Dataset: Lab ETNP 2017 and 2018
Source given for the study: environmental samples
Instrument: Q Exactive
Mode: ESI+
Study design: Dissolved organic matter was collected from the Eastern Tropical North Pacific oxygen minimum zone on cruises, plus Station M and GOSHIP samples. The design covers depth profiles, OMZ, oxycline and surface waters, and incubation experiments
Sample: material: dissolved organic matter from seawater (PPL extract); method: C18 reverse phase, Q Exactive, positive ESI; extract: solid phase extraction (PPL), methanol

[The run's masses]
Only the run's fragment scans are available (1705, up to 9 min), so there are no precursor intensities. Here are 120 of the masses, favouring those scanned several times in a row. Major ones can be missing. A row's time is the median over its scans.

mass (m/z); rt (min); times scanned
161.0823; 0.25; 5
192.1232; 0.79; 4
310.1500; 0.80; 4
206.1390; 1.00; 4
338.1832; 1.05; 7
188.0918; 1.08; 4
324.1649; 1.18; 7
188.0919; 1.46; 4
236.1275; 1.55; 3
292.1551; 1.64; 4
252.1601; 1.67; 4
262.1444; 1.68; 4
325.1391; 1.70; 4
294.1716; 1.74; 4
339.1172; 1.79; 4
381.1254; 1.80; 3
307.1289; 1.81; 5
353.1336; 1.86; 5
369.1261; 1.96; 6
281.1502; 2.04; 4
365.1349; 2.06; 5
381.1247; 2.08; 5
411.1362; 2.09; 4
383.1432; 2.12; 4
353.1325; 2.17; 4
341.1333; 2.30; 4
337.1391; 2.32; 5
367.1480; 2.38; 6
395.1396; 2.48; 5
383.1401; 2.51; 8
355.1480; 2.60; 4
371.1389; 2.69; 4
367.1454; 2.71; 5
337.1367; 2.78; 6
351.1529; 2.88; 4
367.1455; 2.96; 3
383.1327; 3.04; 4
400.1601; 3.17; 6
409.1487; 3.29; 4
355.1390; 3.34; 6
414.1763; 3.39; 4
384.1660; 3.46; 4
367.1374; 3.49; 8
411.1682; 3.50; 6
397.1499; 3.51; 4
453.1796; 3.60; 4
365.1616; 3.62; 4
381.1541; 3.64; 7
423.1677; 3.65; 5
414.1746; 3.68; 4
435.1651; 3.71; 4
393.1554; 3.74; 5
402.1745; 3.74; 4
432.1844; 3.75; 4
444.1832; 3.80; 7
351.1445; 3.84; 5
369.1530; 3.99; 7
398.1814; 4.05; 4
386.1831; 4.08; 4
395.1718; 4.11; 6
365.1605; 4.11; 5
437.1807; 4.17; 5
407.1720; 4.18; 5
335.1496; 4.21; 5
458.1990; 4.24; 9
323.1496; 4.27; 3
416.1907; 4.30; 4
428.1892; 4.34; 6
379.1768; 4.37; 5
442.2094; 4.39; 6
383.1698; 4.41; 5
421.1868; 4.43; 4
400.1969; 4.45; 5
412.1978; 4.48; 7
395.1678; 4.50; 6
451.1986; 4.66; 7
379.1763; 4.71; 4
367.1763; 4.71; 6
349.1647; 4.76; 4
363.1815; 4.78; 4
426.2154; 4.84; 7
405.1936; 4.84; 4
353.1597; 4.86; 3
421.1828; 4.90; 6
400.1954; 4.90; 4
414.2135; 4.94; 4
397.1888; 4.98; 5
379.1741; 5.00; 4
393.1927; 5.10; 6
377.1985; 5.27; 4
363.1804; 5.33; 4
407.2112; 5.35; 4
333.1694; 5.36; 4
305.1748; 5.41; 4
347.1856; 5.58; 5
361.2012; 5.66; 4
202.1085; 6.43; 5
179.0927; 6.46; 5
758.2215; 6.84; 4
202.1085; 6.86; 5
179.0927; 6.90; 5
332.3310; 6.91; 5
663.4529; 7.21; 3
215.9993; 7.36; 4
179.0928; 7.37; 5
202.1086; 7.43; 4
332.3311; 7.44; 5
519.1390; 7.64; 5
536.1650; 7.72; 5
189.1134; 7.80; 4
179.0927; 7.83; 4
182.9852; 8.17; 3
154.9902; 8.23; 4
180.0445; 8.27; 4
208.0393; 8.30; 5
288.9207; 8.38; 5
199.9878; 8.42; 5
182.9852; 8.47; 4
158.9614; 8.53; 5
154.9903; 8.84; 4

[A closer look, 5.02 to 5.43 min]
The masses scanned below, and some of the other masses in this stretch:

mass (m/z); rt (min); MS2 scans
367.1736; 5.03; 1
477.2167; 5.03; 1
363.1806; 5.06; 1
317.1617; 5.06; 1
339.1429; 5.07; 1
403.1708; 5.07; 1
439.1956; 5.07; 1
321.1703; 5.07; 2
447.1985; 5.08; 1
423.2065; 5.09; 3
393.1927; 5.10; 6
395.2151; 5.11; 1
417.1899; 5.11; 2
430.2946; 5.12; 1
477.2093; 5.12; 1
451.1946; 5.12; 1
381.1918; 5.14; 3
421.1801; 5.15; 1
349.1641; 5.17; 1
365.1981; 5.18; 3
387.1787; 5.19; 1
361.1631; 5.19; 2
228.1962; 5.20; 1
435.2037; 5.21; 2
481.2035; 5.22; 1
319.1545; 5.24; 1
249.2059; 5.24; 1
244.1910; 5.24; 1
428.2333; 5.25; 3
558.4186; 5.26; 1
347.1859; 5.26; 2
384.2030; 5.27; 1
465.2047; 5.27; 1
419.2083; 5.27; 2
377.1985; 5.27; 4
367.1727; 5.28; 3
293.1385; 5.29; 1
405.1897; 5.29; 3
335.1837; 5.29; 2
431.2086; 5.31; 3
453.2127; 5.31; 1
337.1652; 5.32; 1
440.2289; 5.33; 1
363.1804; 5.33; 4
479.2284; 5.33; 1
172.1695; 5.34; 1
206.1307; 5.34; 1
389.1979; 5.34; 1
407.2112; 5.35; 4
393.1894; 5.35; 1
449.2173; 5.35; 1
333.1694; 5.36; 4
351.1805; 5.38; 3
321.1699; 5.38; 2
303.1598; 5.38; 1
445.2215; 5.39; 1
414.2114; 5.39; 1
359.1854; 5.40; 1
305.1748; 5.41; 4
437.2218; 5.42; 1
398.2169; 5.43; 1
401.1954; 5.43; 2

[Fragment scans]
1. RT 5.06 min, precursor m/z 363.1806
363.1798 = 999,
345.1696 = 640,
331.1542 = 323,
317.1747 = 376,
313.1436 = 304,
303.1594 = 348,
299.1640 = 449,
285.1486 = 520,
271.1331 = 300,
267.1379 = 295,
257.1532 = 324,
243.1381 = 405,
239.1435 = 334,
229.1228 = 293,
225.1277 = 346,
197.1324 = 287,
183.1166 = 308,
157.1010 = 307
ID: The ion is C20H27O6+.
Peak formulas, by exact mass: 157.1010: C12H13+ | 183.1166: C14H15+ (C6H12O6 lost) | 197.1324: C15H17+ (C5H10O6 lost) | 225.1277: C16H17O+ (C4H10O5 lost) | 229.1228: C15H17O2+ (C5H10O4 lost) | 239.1435: C17H19O+ (C3H8O5 lost) | 243.1381: C16H19O2+ (C4H8O4 lost) | 257.1532: C17H21O2+ (C3H6O4 lost) | 267.1379: C18H19O2+ | 271.1331: C17H19O3+ (C3H8O3 lost) | 285.1486: C18H21O3+ (C2H6O3 lost) | 299.1640: C19H23O3+ (CH2O2 + H2O lost) | 303.1594: C18H23O4+ (C2H4O2 lost) | 313.1436: C19H21O4+ | 317.1747: C19H25O4+ (CH2O2 lost) | 331.1542: C19H23O5+ (CH4O lost) | 345.1696: C20H25O5+ (H2O lost) | 363.1798: C20H27O6+ (precursor)

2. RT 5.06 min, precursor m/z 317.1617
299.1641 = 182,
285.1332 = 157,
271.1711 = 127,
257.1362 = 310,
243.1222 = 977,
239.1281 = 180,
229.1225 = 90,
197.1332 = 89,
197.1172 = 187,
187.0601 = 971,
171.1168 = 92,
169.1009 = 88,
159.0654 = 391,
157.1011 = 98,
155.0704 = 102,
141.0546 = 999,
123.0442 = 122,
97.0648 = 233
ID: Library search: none. No confident formula. Small ions: 171.1168 C13H15+, 169.1009 C13H13+, 159.0654 C7H11O4+, 157.1011 C12H13+, 155.0704 C8H11O3+, 141.0546 C7H9O3+, 123.0442 C7H7O2+, 97.0648 C6H9O+.

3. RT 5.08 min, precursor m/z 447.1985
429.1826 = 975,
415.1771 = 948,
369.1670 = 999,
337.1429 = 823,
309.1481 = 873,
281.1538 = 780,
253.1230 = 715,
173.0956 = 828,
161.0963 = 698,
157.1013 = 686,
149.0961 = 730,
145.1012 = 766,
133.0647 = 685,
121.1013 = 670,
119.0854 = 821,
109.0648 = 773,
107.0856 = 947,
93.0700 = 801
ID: Tentative composition C22H32NaO8+.
Peak formulas, by exact mass: 93.0700: C7H9+ | 107.0856: C8H11+ | 109.0648: C7H9O+ | 119.0854: C9H11+ | 121.1013: C9H13+ | 133.0647: C9H9O+ | 145.1012: C11H13+ | 149.0961: C10H13O+ | 157.1013: C12H13+ | 161.0963: C11H13O+ | 173.0956: C12H13O+ | 281.1538: C19H21O2+ | 309.1481: C20H21O3+ | 337.1429: C21H21O4+ | 369.1670: C20H26NaO5+ (C2H6O3 lost)

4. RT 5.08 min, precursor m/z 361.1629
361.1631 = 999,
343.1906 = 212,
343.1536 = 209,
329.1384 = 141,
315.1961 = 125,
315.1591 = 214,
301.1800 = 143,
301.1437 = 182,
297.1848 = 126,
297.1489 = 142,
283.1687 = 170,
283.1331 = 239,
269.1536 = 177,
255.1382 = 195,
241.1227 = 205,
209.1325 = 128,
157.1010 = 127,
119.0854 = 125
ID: Ion C20H25O6+, likely [M+H]+ of C20H24O6; structure open.
Peak formulas, by exact mass: 119.0854: C9H11+ | 157.1010: C12H13+ | 209.1325: C16H17+ (C4H8O6 lost) | 241.1227: C16H17O2+ (C4H8O4 lost) | 255.1382: C17H19O2+ (C3H6O4 lost) | 269.1536: C18H21O2+ (C2H4O4 lost) | 283.1331: C18H19O3+ (C2H6O3 lost) | 283.1687: C19H23O2+ (CH2O4 lost) | 297.1489: C19H21O3+ (CH2O2 + H2O lost) | 301.1437: C18H21O4+ (C2H4O2 lost) | 315.1591: C19H23O4+ (CH2O2 lost) | 329.1384: C19H21O5+ (CH4O lost) | 343.1536: C20H23O5+ (H2O lost) | 361.1631: C20H25O6+ (precursor)

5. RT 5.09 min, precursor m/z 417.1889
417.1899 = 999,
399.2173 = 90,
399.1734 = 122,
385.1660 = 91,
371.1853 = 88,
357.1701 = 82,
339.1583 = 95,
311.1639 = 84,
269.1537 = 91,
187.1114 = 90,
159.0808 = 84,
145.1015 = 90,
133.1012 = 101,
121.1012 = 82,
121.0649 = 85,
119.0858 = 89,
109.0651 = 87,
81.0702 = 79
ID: Tentative composition C21H30NaO7+.
Peak formulas, by exact mass: 81.0702: C6H9+ | 109.0651: C7H9O+ | 119.0858: C9H11+ | 121.0649: C8H9O+ | 121.1012: C9H13+ | 133.1012: C10H13+ | 145.1015: C11H13+ | 159.0808: C11H11O+ | 187.1114: C13H15O+ | 269.1537: C18H21O2+ | 311.1639: C20H23O3+ | 339.1583: C21H23O4+ | 357.1701: C21H25O5+ | 417.1899: C21H30NaO7+ (precursor)

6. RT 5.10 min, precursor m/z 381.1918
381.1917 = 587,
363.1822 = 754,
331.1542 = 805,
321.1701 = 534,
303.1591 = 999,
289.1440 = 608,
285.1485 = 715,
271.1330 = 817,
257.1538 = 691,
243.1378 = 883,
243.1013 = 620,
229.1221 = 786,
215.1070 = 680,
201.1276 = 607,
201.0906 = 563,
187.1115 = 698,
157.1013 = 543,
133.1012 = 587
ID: Ion C20H29O7+, likely [M+H]+ of C20H28O7; structure open.
Peak formulas, by exact mass: 133.1012: C10H13+ | 157.1013: C12H13+ | 187.1115: C13H15O+ (C7H14O6 lost) | 201.0906: C13H13O2+ (C7H16O5 lost) | 201.1276: C14H17O+ (C6H12O6 lost) | 215.1070: C14H15O2+ (C6H14O5 lost) | 229.1221: C15H17O2+ (C5H12O5 lost) | 243.1378: C16H19O2+ (C4H10O5 lost) | 257.1538: C17H21O2+ (C3H8O5 lost) | 271.1330: C17H19O3+ | 285.1485: C18H21O3+ | 289.1440: C17H21O4+ (C3H8O3 lost) | 303.1591: C18H23O4+ (C2H6O3 lost) | 321.1701: C18H25O5+ (C2H4O2 lost) | 331.1542: C19H23O5+ | 381.1917: C20H29O7+ (precursor)

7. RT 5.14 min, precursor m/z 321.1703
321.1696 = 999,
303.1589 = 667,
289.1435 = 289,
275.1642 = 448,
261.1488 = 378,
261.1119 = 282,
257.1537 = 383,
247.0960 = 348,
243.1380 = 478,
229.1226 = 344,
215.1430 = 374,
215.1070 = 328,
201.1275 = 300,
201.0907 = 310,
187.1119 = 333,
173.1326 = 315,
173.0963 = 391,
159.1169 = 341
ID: The ion is C18H25O5+.
Peak formulas, by exact mass: 159.1169: C12H15+ (C6H10O5 lost) | 173.0963: C12H13O+ (C6H12O4 lost) | 173.1326: C13H17+ (C5H8O5 lost) | 187.1119: C13H15O+ (C5H10O4 lost) | 201.0907: C13H13O2+ (C5H12O3 lost) | 201.1275: C14H17O+ (C4H8O4 lost) | 215.1070: C14H15O2+ (C4H10O3 lost) | 215.1430: C15H19O+ (C3H6O4 lost) | 229.1226: C15H17O2+ (C3H8O3 lost) | 243.1380: C16H19O2+ (C2H6O3 lost) | 247.0960: C14H15O4+ (C4H10O lost) | 257.1537: C17H21O2+ (CH2O2 + H2O lost) | 261.1119: C15H17O4+ (C3H8O lost) | 261.1488: C16H21O3+ (C2H4O2 lost) | 275.1642: C17H23O3+ (CH2O2 lost) | 289.1435: C17H21O4+ (CH4O lost) | 303.1589: C18H23O4+ (H2O lost) | 321.1696: C18H25O5+ (precursor)

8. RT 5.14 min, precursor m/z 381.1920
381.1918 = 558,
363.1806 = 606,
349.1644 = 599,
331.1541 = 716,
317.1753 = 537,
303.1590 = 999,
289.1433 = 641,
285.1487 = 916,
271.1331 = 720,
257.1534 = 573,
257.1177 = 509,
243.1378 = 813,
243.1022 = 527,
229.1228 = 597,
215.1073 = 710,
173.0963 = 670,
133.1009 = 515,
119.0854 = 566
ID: Ion C20H29O7+, likely [M+H]+ of C20H28O7; structure open.
Peak formulas, by exact mass: 119.0854: C9H11+ | 133.1009: C10H13+ | 173.0963: C12H13O+ | 215.1073: C14H15O2+ (C6H14O5 lost) | 229.1228: C15H17O2+ (C5H12O5 lost) | 243.1378: C16H19O2+ (C4H10O5 lost) | 257.1534: C17H21O2+ (C3H8O5 lost) | 271.1331: C17H19O3+ | 285.1487: C18H21O3+ | 289.1433: C17H21O4+ (C3H8O3 lost) | 303.1590: C18H23O4+ (C2H6O3 lost) | 317.1753: C19H25O4+ (CH2O2 + H2O lost) | 331.1541: C19H23O5+ | 349.1644: C19H25O6+ (CH4O lost) | 363.1806: C20H27O6+ (H2O lost) | 381.1918: C20H29O7+ (precursor)

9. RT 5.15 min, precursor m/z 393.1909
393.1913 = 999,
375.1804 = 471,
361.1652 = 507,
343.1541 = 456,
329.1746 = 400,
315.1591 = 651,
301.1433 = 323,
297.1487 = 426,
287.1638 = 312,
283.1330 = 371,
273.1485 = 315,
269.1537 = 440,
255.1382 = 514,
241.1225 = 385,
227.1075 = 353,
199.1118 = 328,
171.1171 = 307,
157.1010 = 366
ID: Ion C21H29O7+, likely [M+H]+ of C21H28O7; structure open.
Peak formulas, by exact mass: 157.1010: C12H13+ | 171.1171: C13H15+ | 199.1118: C14H15O+ (C7H14O6 lost) | 227.1075: C15H15O2+ (C6H14O5 lost) | 241.1225: C16H17O2+ (C5H12O5 lost) | 255.1382: C17H19O2+ (C4H10O5 lost) | 269.1537: C18H21O2+ (C3H8O5 lost) | 273.1485: C17H21O3+ (C4H8O4 lost) | 283.1330: C18H19O3+ | 287.1638: C18H23O3+ (C3H6O4 lost) | 297.1487: C19H21O3+ | 301.1433: C18H21O4+ (C3H8O3 lost) | 315.1591: C19H23O4+ (C2H6O3 lost) | 329.1746: C20H25O4+ (CH2O2 + H2O lost) | 343.1541: C20H23O5+ | 361.1652: C20H25O6+ (CH4O lost) | 375.1804: C21H27O6+ (H2O lost) | 393.1913: C21H29O7+ (precursor)

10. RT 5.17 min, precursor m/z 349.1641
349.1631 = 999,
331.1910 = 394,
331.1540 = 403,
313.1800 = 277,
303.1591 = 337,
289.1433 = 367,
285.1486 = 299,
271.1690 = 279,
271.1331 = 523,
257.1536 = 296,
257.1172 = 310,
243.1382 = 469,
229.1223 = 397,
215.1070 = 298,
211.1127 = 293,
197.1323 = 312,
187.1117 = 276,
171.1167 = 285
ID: The ion is C19H25O6+.
Peak formulas, by exact mass: 171.1167: C13H15+ (C6H10O6 lost) | 187.1117: C13H15O+ (C6H10O5 lost) | 197.1323: C15H17+ (C4H8O6 lost) | 211.1127: C15H15O+ (C4H10O5 lost) | 215.1070: C14H15O2+ (C5H10O4 lost) | 229.1223: C15H17O2+ (C4H8O4 lost) | 243.1382: C16H19O2+ (C3H6O4 lost) | 257.1172: C16H17O3+ (C3H8O3 lost) | 257.1536: C17H21O2+ (C2H4O4 lost) | 271.1331: C17H19O3+ (C2H6O3 lost) | 271.1690: C18H23O2+ (CH2O4 lost) | 285.1486: C18H21O3+ (CH2O2 + H2O lost) | 289.1433: C17H21O4+ (C2H4O2 lost) | 303.1591: C18H23O4+ (CH2O2 lost) | 331.1540: C19H23O5+ (H2O lost) | 349.1631: C19H25O6+ (precursor)

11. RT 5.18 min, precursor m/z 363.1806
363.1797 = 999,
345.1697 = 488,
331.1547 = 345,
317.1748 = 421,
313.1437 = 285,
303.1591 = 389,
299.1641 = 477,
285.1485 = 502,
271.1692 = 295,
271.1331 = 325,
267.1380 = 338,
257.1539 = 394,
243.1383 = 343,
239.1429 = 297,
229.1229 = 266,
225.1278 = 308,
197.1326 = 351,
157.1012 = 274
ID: The ion is C20H27O6+.
Peak formulas, by exact mass: 157.1012: C12H13+ | 197.1326: C15H17+ (C5H10O6 lost) | 225.1278: C16H17O+ (C4H10O5 lost) | 229.1229: C15H17O2+ (C5H10O4 lost) | 239.1429: C17H19O+ (C3H8O5 lost) | 243.1383: C16H19O2+ (C4H8O4 lost) | 257.1539: C17H21O2+ (C3H6O4 lost) | 267.1380: C18H19O2+ | 271.1331: C17H19O3+ (C3H8O3 lost) | 271.1692: C18H23O2+ (C2H4O4 lost) | 285.1485: C18H21O3+ (C2H6O3 lost) | 299.1641: C19H23O3+ (CH2O2 + H2O lost) | 303.1591: C18H23O4+ (C2H4O2 lost) | 313.1437: C19H21O4+ | 317.1748: C19H25O4+ (CH2O2 lost) | 331.1547: C19H23O5+ (CH4O lost) | 345.1697: C20H25O5+ (H2O lost) | 363.1797: C20H27O6+ (precursor)

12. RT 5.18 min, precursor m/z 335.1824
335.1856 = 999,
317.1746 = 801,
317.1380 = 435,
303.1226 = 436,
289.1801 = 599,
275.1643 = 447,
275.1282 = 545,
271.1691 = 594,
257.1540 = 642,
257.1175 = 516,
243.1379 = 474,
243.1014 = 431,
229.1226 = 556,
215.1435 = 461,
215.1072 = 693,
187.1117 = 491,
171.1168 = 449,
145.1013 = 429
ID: Likely calcium adduct ion: CaC14H33NO3S+.

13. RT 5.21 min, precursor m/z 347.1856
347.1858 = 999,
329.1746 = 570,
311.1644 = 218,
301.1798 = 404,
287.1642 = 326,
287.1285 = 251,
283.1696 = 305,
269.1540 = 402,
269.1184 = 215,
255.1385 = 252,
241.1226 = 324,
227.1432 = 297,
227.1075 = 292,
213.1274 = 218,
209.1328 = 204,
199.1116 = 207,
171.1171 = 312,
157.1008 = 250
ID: The ion is C20H27O5+.
Peak formulas, by exact mass: 157.1008: C12H13+ (C8H14O5 lost) | 171.1171: C13H15+ (C7H12O5 lost) | 199.1116: C14H15O+ (C6H12O4 lost) | 209.1328: C16H17+ (C4H10O5 lost) | 213.1274: C15H17O+ (C5H10O4 lost) | 227.1075: C15H15O2+ (C5H12O3 lost) | 227.1432: C16H19O+ (C4H8O4 lost) | 241.1226: C16H17O2+ (C4H10O3 lost) | 255.1385: C17H19O2+ (C3H8O3 lost) | 269.1184: C17H17O3+ | 269.1540: C18H21O2+ (C2H6O3 lost) | 283.1696: C19H23O2+ (CH2O2 + H2O lost) | 287.1285: C17H19O4+ (C3H8O lost) | 287.1642: C18H23O3+ (C2H4O2 lost) | 301.1798: C19H25O3+ (CH2O2 lost) | 311.1644: C20H23O3+ (2 H2O lost) | 329.1746: C20H25O4+ (H2O lost) | 347.1858: C20H27O5+ (precursor)

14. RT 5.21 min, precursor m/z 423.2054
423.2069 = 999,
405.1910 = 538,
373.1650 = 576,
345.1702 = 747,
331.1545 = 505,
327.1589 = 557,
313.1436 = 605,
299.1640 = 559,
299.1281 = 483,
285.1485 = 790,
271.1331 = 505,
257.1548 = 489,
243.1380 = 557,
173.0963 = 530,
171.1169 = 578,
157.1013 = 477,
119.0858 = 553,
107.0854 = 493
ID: Likely calcium adduct ion: CaC18H38NO5Cl+.

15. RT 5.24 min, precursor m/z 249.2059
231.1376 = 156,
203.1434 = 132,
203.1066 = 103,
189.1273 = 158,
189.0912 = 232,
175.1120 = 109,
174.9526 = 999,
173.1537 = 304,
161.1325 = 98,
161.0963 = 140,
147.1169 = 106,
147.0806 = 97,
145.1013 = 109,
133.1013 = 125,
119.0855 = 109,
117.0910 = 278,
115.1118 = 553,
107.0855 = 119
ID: Tentative composition C13H29O4+. A better scan would help confirm this.

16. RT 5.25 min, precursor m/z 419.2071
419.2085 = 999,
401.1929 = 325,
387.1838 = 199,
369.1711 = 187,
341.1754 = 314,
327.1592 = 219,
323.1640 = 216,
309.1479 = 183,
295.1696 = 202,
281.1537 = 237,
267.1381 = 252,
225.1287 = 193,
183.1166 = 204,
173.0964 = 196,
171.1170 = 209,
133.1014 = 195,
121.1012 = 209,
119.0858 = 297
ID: The ion is C23H31O7+. Likely class: Prenol lipids.
Peak formulas, by exact mass: 119.0858: C9H11+ | 121.1012: C9H13+ | 133.1014: C10H13+ | 171.1170: C13H15+ | 173.0964: C12H13O+ | 183.1166: C14H15+ | 267.1381: C18H19O2+ (C5H12O5 lost) | 281.1537: C19H21O2+ (C4H10O5 lost) | 295.1696: C20H23O2+ (C3H8O5 lost) | 309.1479: C20H21O3+ | 323.1640: C21H23O3+ | 327.1592: C20H23O4+ (C3H8O3 lost) | 341.1754: C21H25O4+ (C2H6O3 lost) | 369.1711: C22H25O5+ | 419.2085: C23H31O7+ (precursor)

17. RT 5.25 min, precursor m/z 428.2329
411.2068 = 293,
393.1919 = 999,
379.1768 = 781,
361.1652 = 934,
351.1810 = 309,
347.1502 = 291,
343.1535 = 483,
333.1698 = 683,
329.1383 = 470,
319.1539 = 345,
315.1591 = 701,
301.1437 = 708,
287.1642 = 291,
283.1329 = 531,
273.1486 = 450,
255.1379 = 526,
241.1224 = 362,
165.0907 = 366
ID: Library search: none. No confident formula. Precursor loses NH3 to 411.2068.

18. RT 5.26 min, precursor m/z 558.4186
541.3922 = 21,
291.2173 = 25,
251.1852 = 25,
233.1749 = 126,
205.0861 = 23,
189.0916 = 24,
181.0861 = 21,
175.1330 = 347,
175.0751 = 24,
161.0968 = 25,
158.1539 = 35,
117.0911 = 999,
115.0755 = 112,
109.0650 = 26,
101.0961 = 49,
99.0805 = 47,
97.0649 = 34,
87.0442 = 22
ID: [M+NH4]+ of C27H56O10; best candidate, uncertain: PPG (9), CC(O)COC(C)COC(C)COC(C)COC(C)COC(C)COC(C)COC(C)COC(C)CO. Likely class: Organooxygen compounds.
Structure candidates for C27H56O10 [M+NH4]+, most likely first: PPG (9), CC(O)COC(C)COC(C)COC(C)COC(C)COC(C)COC(C)COC(C)COC(C)CO 0.65 | something else 0.35
Peak formulas, by exact mass: 99.0805: C6H11O+ | 101.0961: C6H13O+ | 115.0755: C6H11O2+ | 117.0911: C6H13O2+ | 175.1330: C9H19O3+ | 233.1749: C12H25O4+

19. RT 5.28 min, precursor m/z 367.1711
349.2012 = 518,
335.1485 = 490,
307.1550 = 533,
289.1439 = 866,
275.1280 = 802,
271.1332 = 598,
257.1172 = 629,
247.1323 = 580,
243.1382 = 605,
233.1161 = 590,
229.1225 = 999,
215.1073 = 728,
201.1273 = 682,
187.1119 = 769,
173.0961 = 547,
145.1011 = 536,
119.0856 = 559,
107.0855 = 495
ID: Likely calcium adduct ion: CaC14H33NO5S+.

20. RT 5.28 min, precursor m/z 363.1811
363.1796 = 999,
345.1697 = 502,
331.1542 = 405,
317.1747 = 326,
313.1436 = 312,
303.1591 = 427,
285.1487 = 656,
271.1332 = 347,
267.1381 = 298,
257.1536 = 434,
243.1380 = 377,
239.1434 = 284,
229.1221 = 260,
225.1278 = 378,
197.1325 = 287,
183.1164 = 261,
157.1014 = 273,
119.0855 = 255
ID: The ion is C20H27O6+.
Peak formulas, by exact mass: 119.0855: C9H11+ | 157.1014: C12H13+ | 183.1164: C14H15+ (C6H12O6 lost) | 197.1325: C15H17+ (C5H10O6 lost) | 225.1278: C16H17O+ (C4H10O5 lost) | 229.1221: C15H17O2+ (C5H10O4 lost) | 239.1434: C17H19O+ (C3H8O5 lost) | 243.1380: C16H19O2+ (C4H8O4 lost) | 257.1536: C17H21O2+ (C3H6O4 lost) | 267.1381: C18H19O2+ | 271.1332: C17H19O3+ (C3H8O3 lost) | 285.1487: C18H21O3+ (C2H6O3 lost) | 303.1591: C18H23O4+ (C2H4O2 lost) | 313.1436: C19H21O4+ | 317.1747: C19H25O4+ (CH2O2 lost) | 331.1542: C19H23O5+ (CH4O lost) | 345.1697: C20H25O5+ (H2O lost) | 363.1796: C20H27O6+ (precursor)

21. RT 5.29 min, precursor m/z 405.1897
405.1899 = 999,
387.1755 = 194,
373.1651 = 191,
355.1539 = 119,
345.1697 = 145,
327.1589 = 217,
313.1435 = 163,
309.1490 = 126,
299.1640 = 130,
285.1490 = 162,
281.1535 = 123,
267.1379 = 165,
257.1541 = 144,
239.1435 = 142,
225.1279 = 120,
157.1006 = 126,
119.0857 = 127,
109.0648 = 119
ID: The ion is C22H29O7+.
Peak formulas, by exact mass: 109.0648: C7H9O+ | 119.0857: C9H11+ | 157.1006: C12H13+ | 225.1279: C16H17O+ (C6H12O6 lost) | 239.1435: C17H19O+ (C5H10O6 lost) | 257.1541: C17H21O2+ (C5H8O5 lost) | 267.1379: C18H19O2+ (C4H10O5 lost) | 281.1535: C19H21O2+ (C3H8O5 lost) | 285.1490: C18H21O3+ (C4H8O4 lost) | 299.1640: C19H23O3+ (C3H6O4 lost) | 309.1490: C20H21O3+ | 313.1435: C19H21O4+ (C3H8O3 lost) | 327.1589: C20H23O4+ (C2H6O3 lost) | 345.1697: C20H25O5+ (C2H4O2 lost) | 355.1539: C21H23O5+ | 373.1651: C21H25O6+ (CH4O lost) | 405.1899: C22H29O7+ (precursor)

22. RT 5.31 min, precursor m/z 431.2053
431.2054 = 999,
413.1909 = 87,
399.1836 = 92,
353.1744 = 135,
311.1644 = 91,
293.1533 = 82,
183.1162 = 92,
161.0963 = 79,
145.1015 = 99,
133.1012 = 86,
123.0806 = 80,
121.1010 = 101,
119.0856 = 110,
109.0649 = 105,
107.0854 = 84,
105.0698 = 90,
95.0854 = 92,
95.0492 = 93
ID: Tentative composition C24H31O7+. A better scan would help confirm this.
Structure candidates for C24H30O7 [M+H]+, most likely first: COC(=O)C1CC23OC2C(=O)CCC3(C)C23OC2CC2(C)C(CCC24CCC(=O)O4)C13 0.22 | COC(=O)C1C(O)C2=CC(=O)CCC2(C)C23OC2CC2(C)C(CCC24CCC(=O)O4)C13 0.06 | COC(=O)C1CC2=COC(=O)CCC2(C)C23OC2CC2(C)C(CCC24CCC(=O)O4)C13 0.05 | CC1OC2OC(=O)C3(C)CC4=C(CO)C5=C(CCC4(C)C(C1=O)C23)C(C)(C)OC(=O)C5 0.03 | something else 0.64
Peak formulas, by exact mass: 95.0492: C6H7O+ | 95.0854: C7H11+ | 105.0698: C8H9+ | 107.0854: C8H11+ | 109.0649: C7H9O+ | 119.0856: C9H11+ | 121.1010: C9H13+ | 123.0806: C8H11O+ | 133.1012: C10H13+ | 145.1015: C11H13+ | 161.0963: C11H13O+ | 183.1162: C14H15+ | 293.1533: C20H21O2+ (C4H10O5 lost) | 311.1644: C20H23O3+ (C4H8O4 lost) | 353.1744: C22H25O4+ (C2H6O3 lost) | 431.2054: C24H31O7+ (precursor)

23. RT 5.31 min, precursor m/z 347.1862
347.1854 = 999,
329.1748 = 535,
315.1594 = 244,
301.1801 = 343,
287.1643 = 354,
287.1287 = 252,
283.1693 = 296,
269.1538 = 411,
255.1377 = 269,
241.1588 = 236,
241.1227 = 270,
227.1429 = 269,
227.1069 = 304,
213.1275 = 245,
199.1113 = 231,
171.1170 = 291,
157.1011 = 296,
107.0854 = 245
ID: The ion is C20H27O5+.
Peak formulas, by exact mass: 107.0854: C8H11+ | 157.1011: C12H13+ (C8H14O5 lost) | 171.1170: C13H15+ (C7H12O5 lost) | 199.1113: C14H15O+ (C6H12O4 lost) | 213.1275: C15H17O+ (C5H10O4 lost) | 227.1069: C15H15O2+ (C5H12O3 lost) | 227.1429: C16H19O+ (C4H8O4 lost) | 241.1227: C16H17O2+ (C4H10O3 lost) | 241.1588: C17H21O+ (C3H6O4 lost) | 255.1377: C17H19O2+ (C3H8O3 lost) | 269.1538: C18H21O2+ (C2H6O3 lost) | 283.1693: C19H23O2+ (CH2O2 + H2O lost) | 287.1287: C17H19O4+ (C3H8O lost) | 287.1643: C18H23O3+ (C2H4O2 lost) | 301.1801: C19H25O3+ (CH2O2 lost) | 315.1594: C19H23O4+ (CH4O lost) | 329.1748: C20H25O4+ (H2O lost) | 347.1854: C20H27O5+ (precursor)

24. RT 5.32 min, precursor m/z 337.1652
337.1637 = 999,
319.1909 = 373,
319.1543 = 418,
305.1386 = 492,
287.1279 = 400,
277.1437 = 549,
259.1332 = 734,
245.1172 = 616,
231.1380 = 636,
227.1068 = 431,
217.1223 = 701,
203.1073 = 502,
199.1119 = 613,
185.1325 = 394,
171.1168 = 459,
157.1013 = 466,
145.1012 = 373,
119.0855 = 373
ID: The ion is C18H25O6+.
Peak formulas, by exact mass: 119.0855: C9H11+ | 145.1012: C11H13+ (C7H12O6 lost) | 157.1013: C12H13+ (C6H12O6 lost) | 171.1168: C13H15+ (C5H10O6 lost) | 185.1325: C14H17+ (C4H8O6 lost) | 199.1119: C14H15O+ (C4H10O5 lost) | 203.1073: C13H15O2+ (C5H10O4 lost) | 217.1223: C14H17O2+ (C4H8O4 lost) | 227.1068: C15H15O2+ | 231.1380: C15H19O2+ (C3H6O4 lost) | 245.1172: C15H17O3+ (C3H8O3 lost) | 259.1332: C16H19O3+ (C2H6O3 lost) | 277.1437: C16H21O4+ (C2H4O2 lost) | 287.1279: C17H19O4+ | 305.1386: C17H21O5+ (CH4O lost) | 319.1543: C18H23O5+ (H2O lost) | 337.1637: C18H25O6+ (precursor)

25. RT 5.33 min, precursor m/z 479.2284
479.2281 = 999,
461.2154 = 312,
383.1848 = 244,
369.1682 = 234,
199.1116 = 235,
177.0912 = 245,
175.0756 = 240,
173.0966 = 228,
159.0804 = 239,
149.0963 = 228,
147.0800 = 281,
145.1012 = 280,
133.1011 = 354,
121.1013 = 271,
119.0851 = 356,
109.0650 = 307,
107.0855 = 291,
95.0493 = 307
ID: Tentative composition C25H35O9+.
Peak formulas, by exact mass: 95.0493: C6H7O+ | 107.0855: C8H11+ | 109.0650: C7H9O+ | 119.0851: C9H11+ | 121.1013: C9H13+ | 133.1011: C10H13+ | 145.1012: C11H13+ | 147.0800: C10H11O+ | 149.0963: C10H13O+ | 159.0804: C11H11O+ | 173.0966: C12H13O+ | 175.0756: C11H11O2+ | 177.0912: C11H13O2+ | 199.1116: C14H15O+ | 369.1682: C22H25O5+ | 383.1848: C23H27O5+ | 461.2154: C25H33O8+ (H2O lost) | 479.2281: C25H35O9+ (precursor)

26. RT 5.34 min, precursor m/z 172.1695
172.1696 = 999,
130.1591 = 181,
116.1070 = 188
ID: Ion C10H22NO+, likely [M+H]+ of C10H21NO; structure open. Likely class: Carboxylic acids and derivatives.
Structure candidates for C10H21NO [M+H]+, most likely first: N,N-Dibutylacetamide, CCCCN(CCCC)C(C)=O 0.39 | something else 0.61
Peak formulas, by exact mass: 116.1070: C6H14NO+ (C4H8 lost) | 130.1591: C8H20N+ (C2H2O lost) | 172.1696: C10H22NO+ (precursor)

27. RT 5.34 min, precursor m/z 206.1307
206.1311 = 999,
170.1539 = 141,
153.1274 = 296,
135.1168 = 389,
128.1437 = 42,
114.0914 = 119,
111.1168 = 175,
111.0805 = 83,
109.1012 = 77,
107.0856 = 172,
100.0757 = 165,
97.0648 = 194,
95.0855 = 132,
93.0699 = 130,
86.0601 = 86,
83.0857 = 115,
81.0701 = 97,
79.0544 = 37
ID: Tentative composition C10H21ClNO+.
Peak formulas, by exact mass: 79.0544: C6H7+ | 81.0701: C6H9+ | 83.0857: C6H11+ (C4H10ClNO lost) | 86.0601: C4H8NO+ (C6H13Cl lost) | 93.0699: C7H9+ | 95.0855: C7H11+ | 97.0648: C6H9O+ | 100.0757: C5H10NO+ (C5H11Cl lost) | 107.0856: C8H11+ | 109.1012: C8H13+ | 111.0805: C7H11O+ | 111.1168: C8H15+ (C2H6ClNO lost) | 114.0914: C6H12NO+ (C4H9Cl lost) | 128.1437: C8H18N+ (C2H3ClO lost) | 170.1539: C10H20NO+ (HCl lost) | 206.1311: C10H21ClNO+ (precursor)

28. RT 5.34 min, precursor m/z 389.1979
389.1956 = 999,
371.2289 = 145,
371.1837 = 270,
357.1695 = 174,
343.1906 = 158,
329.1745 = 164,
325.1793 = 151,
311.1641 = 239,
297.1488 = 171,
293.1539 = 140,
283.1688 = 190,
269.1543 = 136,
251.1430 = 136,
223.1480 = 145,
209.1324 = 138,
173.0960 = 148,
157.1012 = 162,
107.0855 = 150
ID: Tentative composition C22H29O6+. A better scan would help confirm this.
Peak formulas, by exact mass: 107.0855: C8H11+ | 157.1012: C12H13+ | 173.0960: C12H13O+ | 209.1324: C16H17+ (C6H12O6 lost) | 223.1480: C17H19+ (C5H10O6 lost) | 251.1430: C18H19O+ (C4H10O5 lost) | 269.1543: C18H21O2+ (C4H8O4 lost) | 283.1688: C19H23O2+ (C3H6O4 lost) | 293.1539: C20H21O2+ | 297.1488: C19H21O3+ (C3H8O3 lost) | 311.1641: C20H23O3+ (C2H6O3 lost) | 325.1793: C21H25O3+ (CH2O2 + H2O lost) | 329.1745: C20H25O4+ (C2H4O2 lost) | 343.1906: C21H27O4+ (CH2O2 lost) | 357.1695: C21H25O5+ (CH4O lost) | 389.1956: C22H29O6+ (precursor)

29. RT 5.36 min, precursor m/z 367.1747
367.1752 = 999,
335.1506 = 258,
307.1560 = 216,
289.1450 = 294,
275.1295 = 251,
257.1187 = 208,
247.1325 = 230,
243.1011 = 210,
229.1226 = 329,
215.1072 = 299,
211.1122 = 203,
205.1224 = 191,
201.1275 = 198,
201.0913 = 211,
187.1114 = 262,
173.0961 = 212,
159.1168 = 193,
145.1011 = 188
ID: The ion is C19H27O7+.
Peak formulas, by exact mass: 145.1011: C11H13+ | 159.1168: C12H15+ | 173.0961: C12H13O+ (C7H14O6 lost) | 187.1114: C13H15O+ (C6H12O6 lost) | 201.0913: C13H13O2+ (C6H14O5 lost) | 201.1275: C14H17O+ (C5H10O6 lost) | 205.1224: C13H17O2+ (C6H10O5 lost) | 215.1072: C14H15O2+ (C5H12O5 lost) | 229.1226: C15H17O2+ (C4H10O5 lost) | 247.1325: C15H19O3+ (C4H8O4 lost) | 367.1752: C19H27O7+ (precursor)

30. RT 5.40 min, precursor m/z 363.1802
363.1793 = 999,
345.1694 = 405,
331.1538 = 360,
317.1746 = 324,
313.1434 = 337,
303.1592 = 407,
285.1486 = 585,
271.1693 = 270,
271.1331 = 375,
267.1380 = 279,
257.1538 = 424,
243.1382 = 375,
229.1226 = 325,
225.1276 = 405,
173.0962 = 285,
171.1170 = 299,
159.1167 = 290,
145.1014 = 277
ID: The ion is C20H27O6+.
Peak formulas, by exact mass: 145.1014: C11H13+ | 159.1167: C12H15+ | 171.1170: C13H15+ (C7H12O6 lost) | 173.0962: C12H13O+ (C8H14O5 lost) | 225.1276: C16H17O+ (C4H10O5 lost) | 229.1226: C15H17O2+ (C5H10O4 lost) | 243.1382: C16H19O2+ (C4H8O4 lost) | 257.1538: C17H21O2+ (C3H6O4 lost) | 267.1380: C18H19O2+ | 271.1331: C17H19O3+ (C3H8O3 lost) | 271.1693: C18H23O2+ (C2H4O4 lost) | 285.1486: C18H21O3+ (C2H6O3 lost) | 303.1592: C18H23O4+ (C2H4O2 lost) | 313.1434: C19H21O4+ | 317.1746: C19H25O4+ (CH2O2 lost) | 331.1538: C19H23O5+ (CH4O lost) | 345.1694: C20H25O5+ (H2O lost) | 363.1793: C20H27O6+ (precursor)

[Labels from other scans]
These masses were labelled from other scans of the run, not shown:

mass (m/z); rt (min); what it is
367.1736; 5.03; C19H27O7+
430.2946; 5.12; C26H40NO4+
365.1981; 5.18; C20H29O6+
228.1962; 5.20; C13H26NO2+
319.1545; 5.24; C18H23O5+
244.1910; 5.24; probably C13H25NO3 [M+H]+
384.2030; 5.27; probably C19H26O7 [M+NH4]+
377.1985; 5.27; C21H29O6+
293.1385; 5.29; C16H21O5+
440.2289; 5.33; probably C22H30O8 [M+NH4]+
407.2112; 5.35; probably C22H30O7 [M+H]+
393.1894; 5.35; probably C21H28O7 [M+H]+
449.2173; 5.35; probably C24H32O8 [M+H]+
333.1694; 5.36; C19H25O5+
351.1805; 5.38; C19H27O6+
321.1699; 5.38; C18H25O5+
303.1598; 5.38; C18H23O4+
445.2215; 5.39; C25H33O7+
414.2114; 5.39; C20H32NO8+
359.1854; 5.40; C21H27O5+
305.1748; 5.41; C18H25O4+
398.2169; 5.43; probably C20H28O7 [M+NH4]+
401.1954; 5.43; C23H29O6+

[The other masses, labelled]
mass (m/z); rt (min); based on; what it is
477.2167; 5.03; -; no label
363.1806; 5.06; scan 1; C20H27O6+
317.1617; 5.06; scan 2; no label
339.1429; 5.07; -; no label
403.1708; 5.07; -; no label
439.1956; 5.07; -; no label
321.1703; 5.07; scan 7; C18H25O5+
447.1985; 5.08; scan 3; tentatively C22H32NaO8+
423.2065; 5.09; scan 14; probably a calcium adduct ion
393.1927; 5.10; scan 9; probably C21H28O7 [M+H]+
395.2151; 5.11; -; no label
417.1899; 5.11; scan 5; tentatively C21H30NaO7+
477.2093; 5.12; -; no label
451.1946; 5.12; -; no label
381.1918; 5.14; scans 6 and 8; probably C20H28O7 [M+H]+
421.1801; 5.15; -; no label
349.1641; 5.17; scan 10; C19H25O6+
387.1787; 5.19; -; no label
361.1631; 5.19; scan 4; probably C20H24O6 [M+H]+
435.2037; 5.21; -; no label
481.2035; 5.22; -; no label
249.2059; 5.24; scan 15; tentatively C13H29O4+
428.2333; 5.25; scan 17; no label
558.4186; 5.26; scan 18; tentatively PPG (9), C27H56O10 [M+NH4]+, usually a lab contaminant
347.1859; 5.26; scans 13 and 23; C20H27O5+
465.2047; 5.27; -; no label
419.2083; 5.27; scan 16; C23H31O7+
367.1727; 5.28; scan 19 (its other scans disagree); probably a calcium adduct ion
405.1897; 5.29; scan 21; C22H29O7+
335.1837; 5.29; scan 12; probably a calcium adduct ion
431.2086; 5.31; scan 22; tentatively C24H31O7+
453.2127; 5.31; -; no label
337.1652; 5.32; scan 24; C18H25O6+
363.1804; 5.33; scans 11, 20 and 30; C20H27O6+
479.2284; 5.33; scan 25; tentatively C25H35O9+
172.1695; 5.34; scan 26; probably C10H21NO [M+H]+
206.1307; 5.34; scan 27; tentatively C10H21ClNO+
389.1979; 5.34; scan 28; tentatively C22H29O6+
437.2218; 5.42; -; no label